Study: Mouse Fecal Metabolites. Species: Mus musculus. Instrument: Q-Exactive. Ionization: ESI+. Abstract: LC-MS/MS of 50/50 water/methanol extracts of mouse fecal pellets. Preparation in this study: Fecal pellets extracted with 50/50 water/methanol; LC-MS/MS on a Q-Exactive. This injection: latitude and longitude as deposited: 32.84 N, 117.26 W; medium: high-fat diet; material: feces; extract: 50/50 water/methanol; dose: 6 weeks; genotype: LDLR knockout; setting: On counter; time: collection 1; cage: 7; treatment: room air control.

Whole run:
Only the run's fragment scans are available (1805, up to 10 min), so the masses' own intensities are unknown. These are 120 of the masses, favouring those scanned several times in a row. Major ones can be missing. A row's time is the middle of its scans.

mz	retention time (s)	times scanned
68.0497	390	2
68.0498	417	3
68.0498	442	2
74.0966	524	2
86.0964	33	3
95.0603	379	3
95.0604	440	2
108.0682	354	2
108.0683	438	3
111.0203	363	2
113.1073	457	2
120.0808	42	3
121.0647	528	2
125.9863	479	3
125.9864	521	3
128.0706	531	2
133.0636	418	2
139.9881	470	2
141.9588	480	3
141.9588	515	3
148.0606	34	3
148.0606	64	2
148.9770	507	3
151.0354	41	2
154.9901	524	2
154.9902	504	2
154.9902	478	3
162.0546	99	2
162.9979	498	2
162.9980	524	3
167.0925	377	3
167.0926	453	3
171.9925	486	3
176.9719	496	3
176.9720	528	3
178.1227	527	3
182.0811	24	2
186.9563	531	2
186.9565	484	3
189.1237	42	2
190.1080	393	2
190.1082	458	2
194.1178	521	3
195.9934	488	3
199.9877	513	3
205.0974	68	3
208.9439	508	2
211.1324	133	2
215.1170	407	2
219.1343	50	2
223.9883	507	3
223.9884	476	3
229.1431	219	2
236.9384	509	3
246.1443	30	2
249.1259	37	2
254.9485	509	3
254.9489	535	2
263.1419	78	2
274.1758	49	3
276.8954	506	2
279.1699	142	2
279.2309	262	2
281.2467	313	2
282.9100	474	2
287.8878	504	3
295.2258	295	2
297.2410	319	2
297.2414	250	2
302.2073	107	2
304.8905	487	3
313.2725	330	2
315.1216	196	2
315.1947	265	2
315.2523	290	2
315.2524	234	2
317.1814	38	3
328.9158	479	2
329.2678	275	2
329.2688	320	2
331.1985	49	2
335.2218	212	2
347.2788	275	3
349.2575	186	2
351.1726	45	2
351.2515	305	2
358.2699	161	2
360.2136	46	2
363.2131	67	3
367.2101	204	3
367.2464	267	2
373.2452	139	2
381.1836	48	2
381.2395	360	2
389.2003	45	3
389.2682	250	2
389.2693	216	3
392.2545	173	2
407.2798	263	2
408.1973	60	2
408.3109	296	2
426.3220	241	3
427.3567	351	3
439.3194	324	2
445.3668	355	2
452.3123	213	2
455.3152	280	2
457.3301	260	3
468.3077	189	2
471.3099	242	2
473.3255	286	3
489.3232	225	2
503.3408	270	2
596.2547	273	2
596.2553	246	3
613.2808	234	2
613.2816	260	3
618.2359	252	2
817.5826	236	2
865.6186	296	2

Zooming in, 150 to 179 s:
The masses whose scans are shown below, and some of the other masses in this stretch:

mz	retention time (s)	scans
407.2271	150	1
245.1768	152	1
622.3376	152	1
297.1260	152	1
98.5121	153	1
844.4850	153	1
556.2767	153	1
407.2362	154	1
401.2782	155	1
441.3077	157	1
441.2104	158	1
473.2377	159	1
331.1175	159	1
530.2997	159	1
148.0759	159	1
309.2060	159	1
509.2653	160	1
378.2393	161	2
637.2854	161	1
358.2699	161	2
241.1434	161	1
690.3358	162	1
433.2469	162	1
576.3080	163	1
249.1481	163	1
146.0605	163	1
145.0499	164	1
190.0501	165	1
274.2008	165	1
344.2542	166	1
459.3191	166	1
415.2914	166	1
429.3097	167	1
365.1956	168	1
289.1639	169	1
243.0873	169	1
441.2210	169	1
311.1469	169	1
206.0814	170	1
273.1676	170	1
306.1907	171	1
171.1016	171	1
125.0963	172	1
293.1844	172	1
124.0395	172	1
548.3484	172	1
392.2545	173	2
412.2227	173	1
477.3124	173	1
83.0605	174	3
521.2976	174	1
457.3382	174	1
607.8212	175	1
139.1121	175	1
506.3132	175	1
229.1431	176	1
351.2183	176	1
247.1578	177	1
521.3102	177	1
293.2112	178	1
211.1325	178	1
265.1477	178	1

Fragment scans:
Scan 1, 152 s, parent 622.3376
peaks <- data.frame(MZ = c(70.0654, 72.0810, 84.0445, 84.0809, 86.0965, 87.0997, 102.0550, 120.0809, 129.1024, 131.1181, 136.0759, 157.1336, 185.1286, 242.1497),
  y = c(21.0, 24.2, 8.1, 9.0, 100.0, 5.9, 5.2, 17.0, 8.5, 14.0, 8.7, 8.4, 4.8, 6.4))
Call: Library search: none. No formula scored well. Low-mass fragments fit 120.0809 C8H10N+, 102.0550 C4H8NO2+, 86.0965 C5H12N+, 84.0809 C5H10N+, 84.0445 C4H6NO+, 72.0810 C4H10N+, 70.0654 C4H8N+.

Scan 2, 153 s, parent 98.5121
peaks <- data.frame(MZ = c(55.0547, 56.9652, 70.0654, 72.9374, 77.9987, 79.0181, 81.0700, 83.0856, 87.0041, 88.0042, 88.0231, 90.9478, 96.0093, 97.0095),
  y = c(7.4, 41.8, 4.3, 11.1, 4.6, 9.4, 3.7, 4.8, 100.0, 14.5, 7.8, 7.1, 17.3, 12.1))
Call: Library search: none. No formula scored well.

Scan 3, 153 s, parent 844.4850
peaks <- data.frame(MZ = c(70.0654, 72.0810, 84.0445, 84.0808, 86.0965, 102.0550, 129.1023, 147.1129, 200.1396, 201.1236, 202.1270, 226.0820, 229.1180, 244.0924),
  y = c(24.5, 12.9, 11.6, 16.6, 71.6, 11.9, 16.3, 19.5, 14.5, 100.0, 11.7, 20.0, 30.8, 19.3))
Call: C37H66N9O13+; most likely C37H65N9O13 as [M+H]+. No structure assigned.
Fragment ions:
  201.1236: C9H17N2O3+
  200.1396: C9H18N3O2+
  147.1129: C6H15N2O2+
  129.1023: C6H13N2O+
  102.0550: C4H8NO2+
  86.0965: C5H12N+
  84.0808: C5H10N+
  84.0445: C4H6NO+
  72.0810: C4H10N+
  70.0654: C4H8N+

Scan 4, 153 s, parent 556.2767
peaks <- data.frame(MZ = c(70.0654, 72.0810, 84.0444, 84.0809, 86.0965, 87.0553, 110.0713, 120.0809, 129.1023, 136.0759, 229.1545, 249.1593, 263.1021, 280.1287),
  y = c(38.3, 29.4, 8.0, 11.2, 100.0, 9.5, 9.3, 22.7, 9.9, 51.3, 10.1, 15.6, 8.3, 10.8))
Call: Ion formula C28H38N5O7+; adduct and structure open. Likely class: Polypeptides.
Fragment ions:
  280.1287: C13H18N3O4+
  263.1021: C13H15N2O4+
  249.1593: C14H21N2O2+
  229.1545: C11H21N2O3+
  136.0759: C8H10NO+
  129.1023: C6H13N2O+
  120.0809: C8H10N+
  110.0713: C5H8N3+
  87.0553: C3H7N2O+
  86.0965: C5H12N+
  84.0809: C5H10N+
  84.0444: C4H6NO+
  72.0810: C4H10N+
  70.0654: C4H8N+

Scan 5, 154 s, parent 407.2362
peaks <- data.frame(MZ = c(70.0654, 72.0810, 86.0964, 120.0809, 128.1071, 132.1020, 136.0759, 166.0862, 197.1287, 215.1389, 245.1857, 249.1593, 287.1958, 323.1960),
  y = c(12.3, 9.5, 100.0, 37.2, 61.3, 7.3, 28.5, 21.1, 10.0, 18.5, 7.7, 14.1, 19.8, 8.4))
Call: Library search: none. No formula scored well. Low-mass fragments fit 120.0809 C8H10N+, 86.0964 C5H12N+, 72.0810 C4H10N+, 70.0654 C4H8N+.

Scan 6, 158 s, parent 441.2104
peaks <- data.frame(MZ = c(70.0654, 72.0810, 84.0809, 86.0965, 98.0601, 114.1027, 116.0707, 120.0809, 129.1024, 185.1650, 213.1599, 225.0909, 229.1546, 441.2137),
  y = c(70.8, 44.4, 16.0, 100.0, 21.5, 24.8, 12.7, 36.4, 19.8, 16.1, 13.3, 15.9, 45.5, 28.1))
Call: Tentatively CCC(C)C(N)C(=O)NC(C(=O)NC(Cc1c[nH]c2ccccc12)C(=O)O)C(C)O or a related isomer (C21H30N4O5, [M+Na]+). This ion alone may not settle the call.
Fragment ions:
  441.2137: precursor
  225.0909: C15H13O2+
  185.1650: C10H21N2O+
  129.1024: C6H13N2O+
  120.0809: C8H10N+
  116.0707: C5H10NO2+
  114.1027: C5H12N3+
  98.0601: C5H8NO+
  86.0965: C5H12N+
  84.0809: C5H10N+
  72.0810: C4H10N+
  70.0654: C4H8N+

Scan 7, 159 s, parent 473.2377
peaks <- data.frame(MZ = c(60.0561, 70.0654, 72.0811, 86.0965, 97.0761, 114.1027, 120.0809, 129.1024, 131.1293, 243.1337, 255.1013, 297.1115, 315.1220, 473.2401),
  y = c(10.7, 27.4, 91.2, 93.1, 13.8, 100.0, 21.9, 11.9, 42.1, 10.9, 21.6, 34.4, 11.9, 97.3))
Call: C24H33N4O6+; most likely C24H32N4O6 as [M+H]+. No structure assigned. A better scan would help confirm this.
Fragment ions:
  473.2401: precursor
  315.1220: C18H19O5+
  297.1115: C18H17O4+
  255.1013: C16H15O3+
  243.1337: C11H19N2O4+
  131.1293: C5H15N4+
  129.1024: C6H13N2O+
  120.0809: C8H10N+
  114.1027: C5H12N3+
  97.0761: C5H9N2+
  86.0965: C5H12N+
  72.0811: C4H10N+
  70.0654: C4H8N+

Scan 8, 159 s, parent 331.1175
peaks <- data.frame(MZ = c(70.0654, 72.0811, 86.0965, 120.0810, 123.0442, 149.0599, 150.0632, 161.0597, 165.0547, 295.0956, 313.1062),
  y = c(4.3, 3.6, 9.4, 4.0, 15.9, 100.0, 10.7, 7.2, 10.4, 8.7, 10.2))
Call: C18H19O6+; most likely C18H18O6 as [M+H]+. No structure assigned. Likely class: Furanoid lignans.
Fragment ions:
  313.1062: C18H17O5+ loss of H2O
  295.0956: C18H15O4+ loss of 2 H2O
  165.0547: C9H9O3+
  161.0597: C10H9O2+
  149.0599: C9H9O2+
  123.0442: C7H7O2+
Candidates for C18H18O6 [M+H]+, with the chance of each:
  3,4-bis[(3,4-dihydroxyphenyl)methyl]oxolan-2-one, O=C1OCC(Cc2ccc(O)c(O)c2)C1Cc1ccc(O)c(O)c1 0.13
  O=C1OCC(Cc2cc(O)cc(O)c2)C1Cc1cc(O)cc(O)c1 (in silico) 0.06
  not listed 0.81

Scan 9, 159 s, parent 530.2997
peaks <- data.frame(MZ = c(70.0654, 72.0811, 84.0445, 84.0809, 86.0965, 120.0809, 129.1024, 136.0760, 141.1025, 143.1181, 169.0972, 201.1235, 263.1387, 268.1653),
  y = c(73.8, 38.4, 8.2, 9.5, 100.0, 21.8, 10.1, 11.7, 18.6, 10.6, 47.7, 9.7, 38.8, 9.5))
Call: C27H40N5O6+; most likely C27H39N5O6 as [M+H]+. No structure assigned. Likely class: Polypeptides.
Fragment ions:
  268.1653: C13H22N3O3+
  263.1387: C14H19N2O3+
  201.1235: C9H17N2O3+
  169.0972: C8H13N2O2+
  143.1181: C7H15N2O+
  141.1025: C7H13N2O+
  136.0760: C8H10NO+
  129.1024: C6H13N2O+
  120.0809: C8H10N+
  86.0965: C5H12N+
  84.0809: C5H10N+
  84.0445: C4H6NO+
  72.0811: C4H10N+
  70.0654: C4H8N+

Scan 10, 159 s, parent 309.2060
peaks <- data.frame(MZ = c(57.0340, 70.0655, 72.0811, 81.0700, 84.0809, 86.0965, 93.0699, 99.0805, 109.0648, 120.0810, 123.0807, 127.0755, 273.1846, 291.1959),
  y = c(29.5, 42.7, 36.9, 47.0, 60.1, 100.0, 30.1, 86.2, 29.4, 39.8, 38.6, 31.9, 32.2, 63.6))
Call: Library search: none. No formula scored well. Neutral losses: H2O to 291.1959, 2 H2O to 273.1846. Low-mass fragments fit 120.0810 C8H10N+, 93.0699 C7H9+, 86.0965 C5H12N+, 84.0809 C5H10N+, 81.0700 C6H9+, 72.0811 C4H10N+, 70.0655 C4H8N+, 57.0340 C3H5O+.

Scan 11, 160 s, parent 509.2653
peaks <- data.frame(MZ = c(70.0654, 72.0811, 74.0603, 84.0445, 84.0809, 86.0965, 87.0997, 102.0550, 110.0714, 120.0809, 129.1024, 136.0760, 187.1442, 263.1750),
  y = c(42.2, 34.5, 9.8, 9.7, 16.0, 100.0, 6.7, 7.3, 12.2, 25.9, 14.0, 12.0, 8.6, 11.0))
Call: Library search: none. No formula scored well. Low-mass fragments fit 120.0809 C8H10N+, 102.0550 C4H8NO2+, 86.0965 C5H12N+, 84.0809 C5H10N+, 84.0445 C4H6NO+, 74.0603 C3H8NO+, 72.0811 C4H10N+, 70.0654 C4H8N+.

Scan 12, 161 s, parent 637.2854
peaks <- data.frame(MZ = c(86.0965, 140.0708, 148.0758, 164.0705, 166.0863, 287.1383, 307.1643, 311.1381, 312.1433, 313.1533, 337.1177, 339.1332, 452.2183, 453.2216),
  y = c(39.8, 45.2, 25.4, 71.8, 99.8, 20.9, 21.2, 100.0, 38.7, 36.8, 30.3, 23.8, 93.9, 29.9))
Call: Best ion formula, uncertain: C33H41N4O9+.
Fragment ions:
  452.2183: C25H30N3O5+
  339.1332: C19H19N2O4+
  337.1177: C19H17N2O4+
  311.1381: C18H19N2O3+
  307.1643: C16H23N2O4+
  287.1383: C16H19N2O3+
  166.0863: C9H12NO2+
  164.0705: C9H10NO2+
  148.0758: C9H10NO+
  140.0708: C7H10NO2+
  86.0965: C5H12N+

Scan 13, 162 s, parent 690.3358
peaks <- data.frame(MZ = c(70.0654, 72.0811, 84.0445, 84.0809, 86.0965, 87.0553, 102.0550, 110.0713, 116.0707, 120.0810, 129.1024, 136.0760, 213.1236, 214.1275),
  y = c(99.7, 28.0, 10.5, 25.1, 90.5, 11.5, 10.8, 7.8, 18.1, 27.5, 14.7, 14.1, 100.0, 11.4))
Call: Best ion formula, uncertain: C30H52N5O11S+. A better scan would help confirm this.
Fragment ions:
  213.1236: C10H17N2O3+
  136.0760: C8H10NO+
  129.1024: C6H13N2O+
  120.0810: C8H10N+
  116.0707: C5H10NO2+
  110.0713: C5H8N3+
  102.0550: C4H8NO2+
  87.0553: C3H7N2O+
  86.0965: C5H12N+
  84.0809: C5H10N+
  84.0445: C4H6NO+
  72.0811: C4H10N+
  70.0654: C4H8N+

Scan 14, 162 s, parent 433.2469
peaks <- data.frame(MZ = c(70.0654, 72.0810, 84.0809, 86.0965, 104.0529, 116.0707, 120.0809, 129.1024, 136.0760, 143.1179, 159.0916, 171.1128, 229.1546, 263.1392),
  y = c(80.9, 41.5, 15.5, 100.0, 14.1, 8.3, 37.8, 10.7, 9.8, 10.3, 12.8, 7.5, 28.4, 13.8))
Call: Best ion formula, uncertain: C22H33N4O5+. This ion alone may not settle the call.
Fragment ions:
  263.1392: C14H19N2O3+
  229.1546: C11H21N2O3+
  171.1128: C8H15N2O2+
  159.0916: C10H11N2+
  143.1179: C7H15N2O+
  136.0760: C8H10NO+
  129.1024: C6H13N2O+
  120.0809: C8H10N+
  116.0707: C5H10NO2+
  86.0965: C5H12N+
  84.0809: C5H10N+
  72.0810: C4H10N+
  70.0654: C4H8N+

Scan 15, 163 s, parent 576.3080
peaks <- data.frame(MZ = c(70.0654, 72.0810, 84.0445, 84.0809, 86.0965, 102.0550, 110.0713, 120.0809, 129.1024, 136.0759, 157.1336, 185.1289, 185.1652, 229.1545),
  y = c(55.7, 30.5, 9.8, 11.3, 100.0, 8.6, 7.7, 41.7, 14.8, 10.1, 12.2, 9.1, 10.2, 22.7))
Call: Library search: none. No formula scored well. Low-mass fragments fit 120.0809 C8H10N+, 102.0550 C4H8NO2+, 86.0965 C5H12N+, 84.0809 C5H10N+, 84.0445 C4H6NO+, 72.0810 C4H10N+, 70.0654 C4H8N+.

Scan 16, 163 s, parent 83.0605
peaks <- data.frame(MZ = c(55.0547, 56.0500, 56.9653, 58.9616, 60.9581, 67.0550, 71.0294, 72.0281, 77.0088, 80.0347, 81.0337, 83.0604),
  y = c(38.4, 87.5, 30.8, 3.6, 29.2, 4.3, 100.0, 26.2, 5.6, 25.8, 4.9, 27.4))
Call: Ion formula C4H7N2+; adduct and structure open. A better scan would help confirm this. Much of the strong signal is not assigned to this ion.

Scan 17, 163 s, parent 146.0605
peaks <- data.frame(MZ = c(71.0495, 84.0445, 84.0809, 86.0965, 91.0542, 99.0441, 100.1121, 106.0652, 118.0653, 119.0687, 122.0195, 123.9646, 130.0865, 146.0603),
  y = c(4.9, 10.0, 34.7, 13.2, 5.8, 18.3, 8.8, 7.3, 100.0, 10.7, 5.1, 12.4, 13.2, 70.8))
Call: Ion formula C9H8NO+; adduct and structure open.

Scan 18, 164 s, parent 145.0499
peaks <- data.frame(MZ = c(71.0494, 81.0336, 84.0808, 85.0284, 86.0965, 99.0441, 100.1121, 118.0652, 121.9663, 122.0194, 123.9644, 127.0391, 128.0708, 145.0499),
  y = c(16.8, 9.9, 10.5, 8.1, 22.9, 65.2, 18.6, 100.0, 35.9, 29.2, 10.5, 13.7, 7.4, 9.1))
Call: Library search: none. No formula scored well. Neutral losses: H2O to 127.0391, CH2O2 to 99.0441, C2H2O3 to 71.0494. Low-mass fragments fit 85.0284 C4H5O2+.

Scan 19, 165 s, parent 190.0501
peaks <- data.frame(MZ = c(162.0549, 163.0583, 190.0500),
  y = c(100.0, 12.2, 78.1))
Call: [M+H]+ of C10H7NO3, probably Kynurenic acid, O=C(O)c1cc(=O)c2ccccc2[nH]1. Likely class: Quinolines and derivatives.
Fragment ions:
  190.0500: precursor
  162.0549: C9H8NO2+ loss of CO
Candidates for C10H7NO3 [M+H]+, with the chance of each:
  Kynurenic acid, O=C(O)c1cc(=O)c2ccccc2[nH]1 0.79
  8-hydroxy-2-quinolinecarboxylic acid, O=C(O)c1ccc2cccc(O)c2n1 0.05
  not listed 0.16

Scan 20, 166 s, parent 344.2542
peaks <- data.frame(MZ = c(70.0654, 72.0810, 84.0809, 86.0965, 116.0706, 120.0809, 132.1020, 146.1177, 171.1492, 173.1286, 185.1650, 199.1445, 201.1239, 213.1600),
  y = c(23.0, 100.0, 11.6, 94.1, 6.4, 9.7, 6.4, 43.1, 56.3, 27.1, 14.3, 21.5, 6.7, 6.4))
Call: C17H34N3O4+; most likely C17H33N3O4 as [M+H]+. No structure assigned. Likely class: Polypeptides.
Fragment ions:
  213.1600: C11H21N2O2+
  201.1239: C9H17N2O3+
  199.1445: C10H19N2O2+
  185.1650: C10H21N2O+
  173.1286: C8H17N2O2+
  171.1492: C9H19N2O+
  146.1177: C7H16NO2+
  132.1020: C6H14NO2+
  120.0809: C8H10N+
  116.0706: C5H10NO2+
  86.0965: C5H12N+
  84.0809: C5H10N+
  72.0810: C4H10N+
  70.0654: C4H8N+
Candidates for C17H33N3O4 [M+H]+, with the chance of each:
  CCC(C)C(NC(=O)C(NC(=O)C(N)C(C)C)C(C)C)C(=O)OC (in silico) 0.10
  not listed 0.90

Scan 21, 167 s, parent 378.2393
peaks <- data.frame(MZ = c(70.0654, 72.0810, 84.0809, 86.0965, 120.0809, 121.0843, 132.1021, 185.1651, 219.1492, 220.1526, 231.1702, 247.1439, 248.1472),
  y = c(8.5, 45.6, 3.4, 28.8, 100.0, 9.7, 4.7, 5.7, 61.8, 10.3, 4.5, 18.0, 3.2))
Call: Tentatively Phe-Leu-Val, CC(C)CC(NC(=O)C(N)Cc1ccccc1)C(=O)NC(C(=O)O)C(C)C or a related isomer (C20H31N3O4, [M+H]+). Likely class: Polypeptides.
Fragment ions:
  247.1439: C14H19N2O2+
  231.1702: C11H23N2O3+
  219.1492: C13H19N2O+
  185.1651: C10H21N2O+
  132.1021: C6H14NO2+
  120.0809: C8H10N+
  86.0965: C5H12N+
  72.0810: C4H10N+
  70.0654: C4H8N+

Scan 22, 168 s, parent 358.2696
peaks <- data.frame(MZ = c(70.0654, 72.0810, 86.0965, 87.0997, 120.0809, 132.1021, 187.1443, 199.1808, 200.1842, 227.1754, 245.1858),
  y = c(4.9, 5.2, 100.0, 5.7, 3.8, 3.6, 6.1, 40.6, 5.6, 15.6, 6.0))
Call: C18H36N3O4+; most likely C18H35N3O4 as [M+H]+. No structure assigned.
Fragment ions:
  245.1858: C12H25N2O3+
  227.1754: C12H23N2O2+
  199.1808: C11H23N2O+
  187.1443: C9H19N2O2+
  86.0965: C5H12N+
  72.0810: C4H10N+
  70.0654: C4H8N+
Candidates for C18H35N3O4 [M+H]+, with the chance of each:
  Leu-leu-leu, CC(C)CC(N)C(=O)NC(CC(C)C)C(=O)NC(CC(C)C)C(=O)O 0.15
  Ile-Ile-Ile, CCC(C)C(N)C(=O)NC(C(=O)NC(C(=O)O)C(C)CC)C(C)CC 0.04
  not listed 0.81

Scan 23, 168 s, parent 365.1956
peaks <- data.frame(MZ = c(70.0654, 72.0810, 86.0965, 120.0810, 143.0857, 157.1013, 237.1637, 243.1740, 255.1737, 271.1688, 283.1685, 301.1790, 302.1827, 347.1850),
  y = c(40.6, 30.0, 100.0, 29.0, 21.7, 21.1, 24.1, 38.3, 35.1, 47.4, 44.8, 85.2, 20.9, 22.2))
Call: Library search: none. No formula scored well. Neutral losses: H2O to 347.1850, CH2O2 + H2O to 301.1790. Low-mass fragments fit 157.1013 C12H13+, 143.0857 C11H11+, 120.0810 C8H10N+, 86.0965 C5H12N+, 72.0810 C4H10N+, 70.0654 C4H8N+.

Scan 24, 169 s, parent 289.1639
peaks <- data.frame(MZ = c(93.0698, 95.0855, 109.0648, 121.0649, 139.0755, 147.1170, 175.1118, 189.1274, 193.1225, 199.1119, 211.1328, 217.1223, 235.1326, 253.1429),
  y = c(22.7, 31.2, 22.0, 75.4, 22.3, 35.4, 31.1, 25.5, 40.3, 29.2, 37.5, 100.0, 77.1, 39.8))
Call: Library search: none. No formula scored well. Neutral losses: 2 H2O to 253.1429, 3 H2O to 235.1326. Low-mass fragments fit 147.1170 C11H15+, 95.0855 C7H11+, 93.0698 C7H9+.

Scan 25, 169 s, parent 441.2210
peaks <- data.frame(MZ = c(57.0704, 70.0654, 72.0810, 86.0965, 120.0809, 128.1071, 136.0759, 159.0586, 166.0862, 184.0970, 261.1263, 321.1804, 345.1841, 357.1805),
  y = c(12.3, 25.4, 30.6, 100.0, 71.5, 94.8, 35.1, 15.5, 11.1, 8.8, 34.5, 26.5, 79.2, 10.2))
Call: C21H33N2O8+; most likely C21H32N2O8 as [M+H]+. No structure assigned. Likely class: Carboxylic acids and derivatives.
Fragment ions:
  357.1805: C20H25N2O4+
  321.1804: C17H25N2O4+
  261.1263: C19H17O+
  184.0970: C9H14NO3+
  166.0862: C9H12NO2+
  136.0759: C8H10NO+
  128.1071: C7H14NO+
  120.0809: C8H10N+
  86.0965: C5H12N+
  72.0810: C4H10N+
  70.0654: C4H8N+
  57.0704: C4H9+

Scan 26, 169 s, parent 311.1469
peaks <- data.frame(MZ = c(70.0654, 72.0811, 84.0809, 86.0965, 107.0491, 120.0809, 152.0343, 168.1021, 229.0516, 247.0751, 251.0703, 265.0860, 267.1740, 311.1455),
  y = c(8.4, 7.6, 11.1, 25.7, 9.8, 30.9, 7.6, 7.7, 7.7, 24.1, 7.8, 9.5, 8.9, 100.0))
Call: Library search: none. No formula scored well. Low-mass fragments fit 120.0809 C8H10N+, 86.0965 C5H12N+, 84.0809 C5H10N+, 72.0811 C4H10N+, 70.0654 C4H8N+.

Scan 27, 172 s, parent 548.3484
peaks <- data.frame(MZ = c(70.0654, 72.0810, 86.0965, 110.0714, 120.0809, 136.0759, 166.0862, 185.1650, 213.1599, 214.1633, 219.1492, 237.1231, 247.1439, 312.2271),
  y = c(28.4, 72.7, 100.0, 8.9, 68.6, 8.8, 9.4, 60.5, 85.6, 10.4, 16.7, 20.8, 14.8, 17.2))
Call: C28H46N5O6+; most likely C28H45N5O6 as [M+H]+. No structure assigned.
Fragment ions:
  312.2271: C16H30N3O3+
  247.1439: C14H19N2O2+
  237.1231: C12H17N2O3+
  219.1492: C13H19N2O+
  213.1599: C11H21N2O2+
  185.1650: C10H21N2O+
  166.0862: C9H12NO2+
  136.0759: C8H10NO+
  120.0809: C8H10N+
  110.0714: C5H8N3+
  86.0965: C5H12N+
  72.0810: C4H10N+
  70.0654: C4H8N+

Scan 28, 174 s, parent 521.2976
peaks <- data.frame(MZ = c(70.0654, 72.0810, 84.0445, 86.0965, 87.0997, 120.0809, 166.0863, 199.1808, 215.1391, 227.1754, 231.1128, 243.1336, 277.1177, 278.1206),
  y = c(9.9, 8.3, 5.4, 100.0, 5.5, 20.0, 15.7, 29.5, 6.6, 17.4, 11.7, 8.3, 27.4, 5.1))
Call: C26H41N4O7+; most likely C26H40N4O7 as [M+H]+. No structure assigned.
Fragment ions:
  277.1177: C14H17N2O4+
  243.1336: C11H19N2O4+
  231.1128: C13H15N2O2+
  227.1754: C12H23N2O2+
  215.1391: C10H19N2O3+
  199.1808: C11H23N2O+
  166.0863: C9H12NO2+
  120.0809: C8H10N+
  86.0965: C5H12N+
  84.0445: C4H6NO+
  72.0810: C4H10N+
  70.0654: C4H8N+
Candidates for C26H40N4O7 [M+H]+, with the chance of each:
  CCC(C)C(N)C(=O)NC(C(=O)NC(CCC(=O)O)C(=O)NC(Cc1ccccc1)C(=O)O)C(C)CC (in silico) 0.11
  CCC(C)C(N)C(=O)NC(CC(C)C)C(=O)NC(CCC(=O)O)C(=O)NC(Cc1ccccc1)C(=O)O (in silico) 0.04
  CCC(C)C(NC(=O)C(N)CC(C)C)C(=O)NC(CCC(=O)O)C(=O)NC(Cc1ccccc1)C(=O)O (in silico) 0.04
  not listed 0.81

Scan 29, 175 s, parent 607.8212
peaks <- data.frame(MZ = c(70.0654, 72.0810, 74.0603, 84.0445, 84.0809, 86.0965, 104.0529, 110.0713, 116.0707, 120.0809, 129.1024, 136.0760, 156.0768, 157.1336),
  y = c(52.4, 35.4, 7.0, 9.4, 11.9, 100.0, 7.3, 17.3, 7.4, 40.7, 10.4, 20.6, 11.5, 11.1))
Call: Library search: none. No formula scored well. Low-mass fragments fit 120.0809 C8H10N+, 116.0707 C5H10NO2+, 86.0965 C5H12N+, 84.0809 C5H10N+, 84.0445 C4H6NO+, 74.0603 C3H8NO+, 72.0810 C4H10N+, 70.0654 C4H8N+.

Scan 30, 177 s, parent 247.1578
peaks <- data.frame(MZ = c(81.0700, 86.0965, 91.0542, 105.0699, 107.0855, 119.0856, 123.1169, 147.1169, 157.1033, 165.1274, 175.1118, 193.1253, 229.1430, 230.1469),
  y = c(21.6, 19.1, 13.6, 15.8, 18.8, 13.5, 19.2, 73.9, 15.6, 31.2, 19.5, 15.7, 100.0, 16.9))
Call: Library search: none. No formula scored well. Neutral losses: 3 H2O to 193.1253. Low-mass fragments fit 123.1169 C9H15+, 86.0965 C5H12N+, 81.0700 C6H9+.

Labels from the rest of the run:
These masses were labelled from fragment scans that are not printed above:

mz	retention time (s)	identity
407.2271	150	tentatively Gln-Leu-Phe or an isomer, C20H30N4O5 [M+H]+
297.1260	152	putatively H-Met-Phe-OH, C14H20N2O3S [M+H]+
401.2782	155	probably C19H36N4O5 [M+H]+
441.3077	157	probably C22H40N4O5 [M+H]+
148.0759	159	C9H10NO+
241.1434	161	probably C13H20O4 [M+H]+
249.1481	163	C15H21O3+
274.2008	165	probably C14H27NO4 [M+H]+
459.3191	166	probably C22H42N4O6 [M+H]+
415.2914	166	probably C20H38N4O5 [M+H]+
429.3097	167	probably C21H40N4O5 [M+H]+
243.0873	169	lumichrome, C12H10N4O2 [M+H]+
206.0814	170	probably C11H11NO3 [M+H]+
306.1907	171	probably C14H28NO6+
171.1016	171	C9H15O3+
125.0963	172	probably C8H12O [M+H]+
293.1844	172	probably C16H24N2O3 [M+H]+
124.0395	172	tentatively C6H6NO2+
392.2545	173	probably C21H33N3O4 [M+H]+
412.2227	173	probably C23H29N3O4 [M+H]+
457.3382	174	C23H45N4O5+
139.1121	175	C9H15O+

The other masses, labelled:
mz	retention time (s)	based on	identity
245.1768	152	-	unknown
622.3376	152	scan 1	unknown
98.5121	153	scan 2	unknown
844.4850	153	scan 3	probably C37H65N9O13 [M+H]+
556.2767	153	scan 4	C28H38N5O7+
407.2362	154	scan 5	unknown
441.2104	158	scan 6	tentatively CCC(C)C(N)C(=O)NC(C(=O)NC(Cc1c[nH]c2ccccc12)C(=O)O)C(C)O or an isomer, C21H30N4O5 [M+Na]+
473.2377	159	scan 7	probably C24H32N4O6 [M+H]+
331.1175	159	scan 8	probably C18H18O6 [M+H]+
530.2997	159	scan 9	probably C27H39N5O6 [M+H]+
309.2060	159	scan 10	unknown
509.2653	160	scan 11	unknown
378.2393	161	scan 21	tentatively Phe-Leu-Val or an isomer, C20H31N3O4 [M+H]+
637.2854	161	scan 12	tentatively C33H41N4O9+
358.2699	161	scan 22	probably C18H35N3O4 [M+H]+
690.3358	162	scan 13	tentatively C30H52N5O11S+
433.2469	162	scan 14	tentatively C22H33N4O5+
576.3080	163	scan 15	unknown
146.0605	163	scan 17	probably C9H8NO+
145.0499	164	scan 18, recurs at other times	unknown (perhaps background, or a peak's tail)
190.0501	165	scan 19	likely Kynurenic acid, C10H7NO3 [M+H]+
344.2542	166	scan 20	probably C17H33N3O4 [M+H]+
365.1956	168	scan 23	unknown
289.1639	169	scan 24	unknown
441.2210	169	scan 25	probably C21H32N2O8 [M+H]+
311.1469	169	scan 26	unknown
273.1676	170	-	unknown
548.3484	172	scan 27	probably C28H45N5O6 [M+H]+
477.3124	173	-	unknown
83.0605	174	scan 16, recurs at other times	probably C4H7N2+ (the spectrum may be mixed) (perhaps background, or a peak's tail)
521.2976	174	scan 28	probably C26H40N4O7 [M+H]+
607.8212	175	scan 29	unknown
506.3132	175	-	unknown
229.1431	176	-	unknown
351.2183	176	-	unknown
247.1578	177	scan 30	unknown
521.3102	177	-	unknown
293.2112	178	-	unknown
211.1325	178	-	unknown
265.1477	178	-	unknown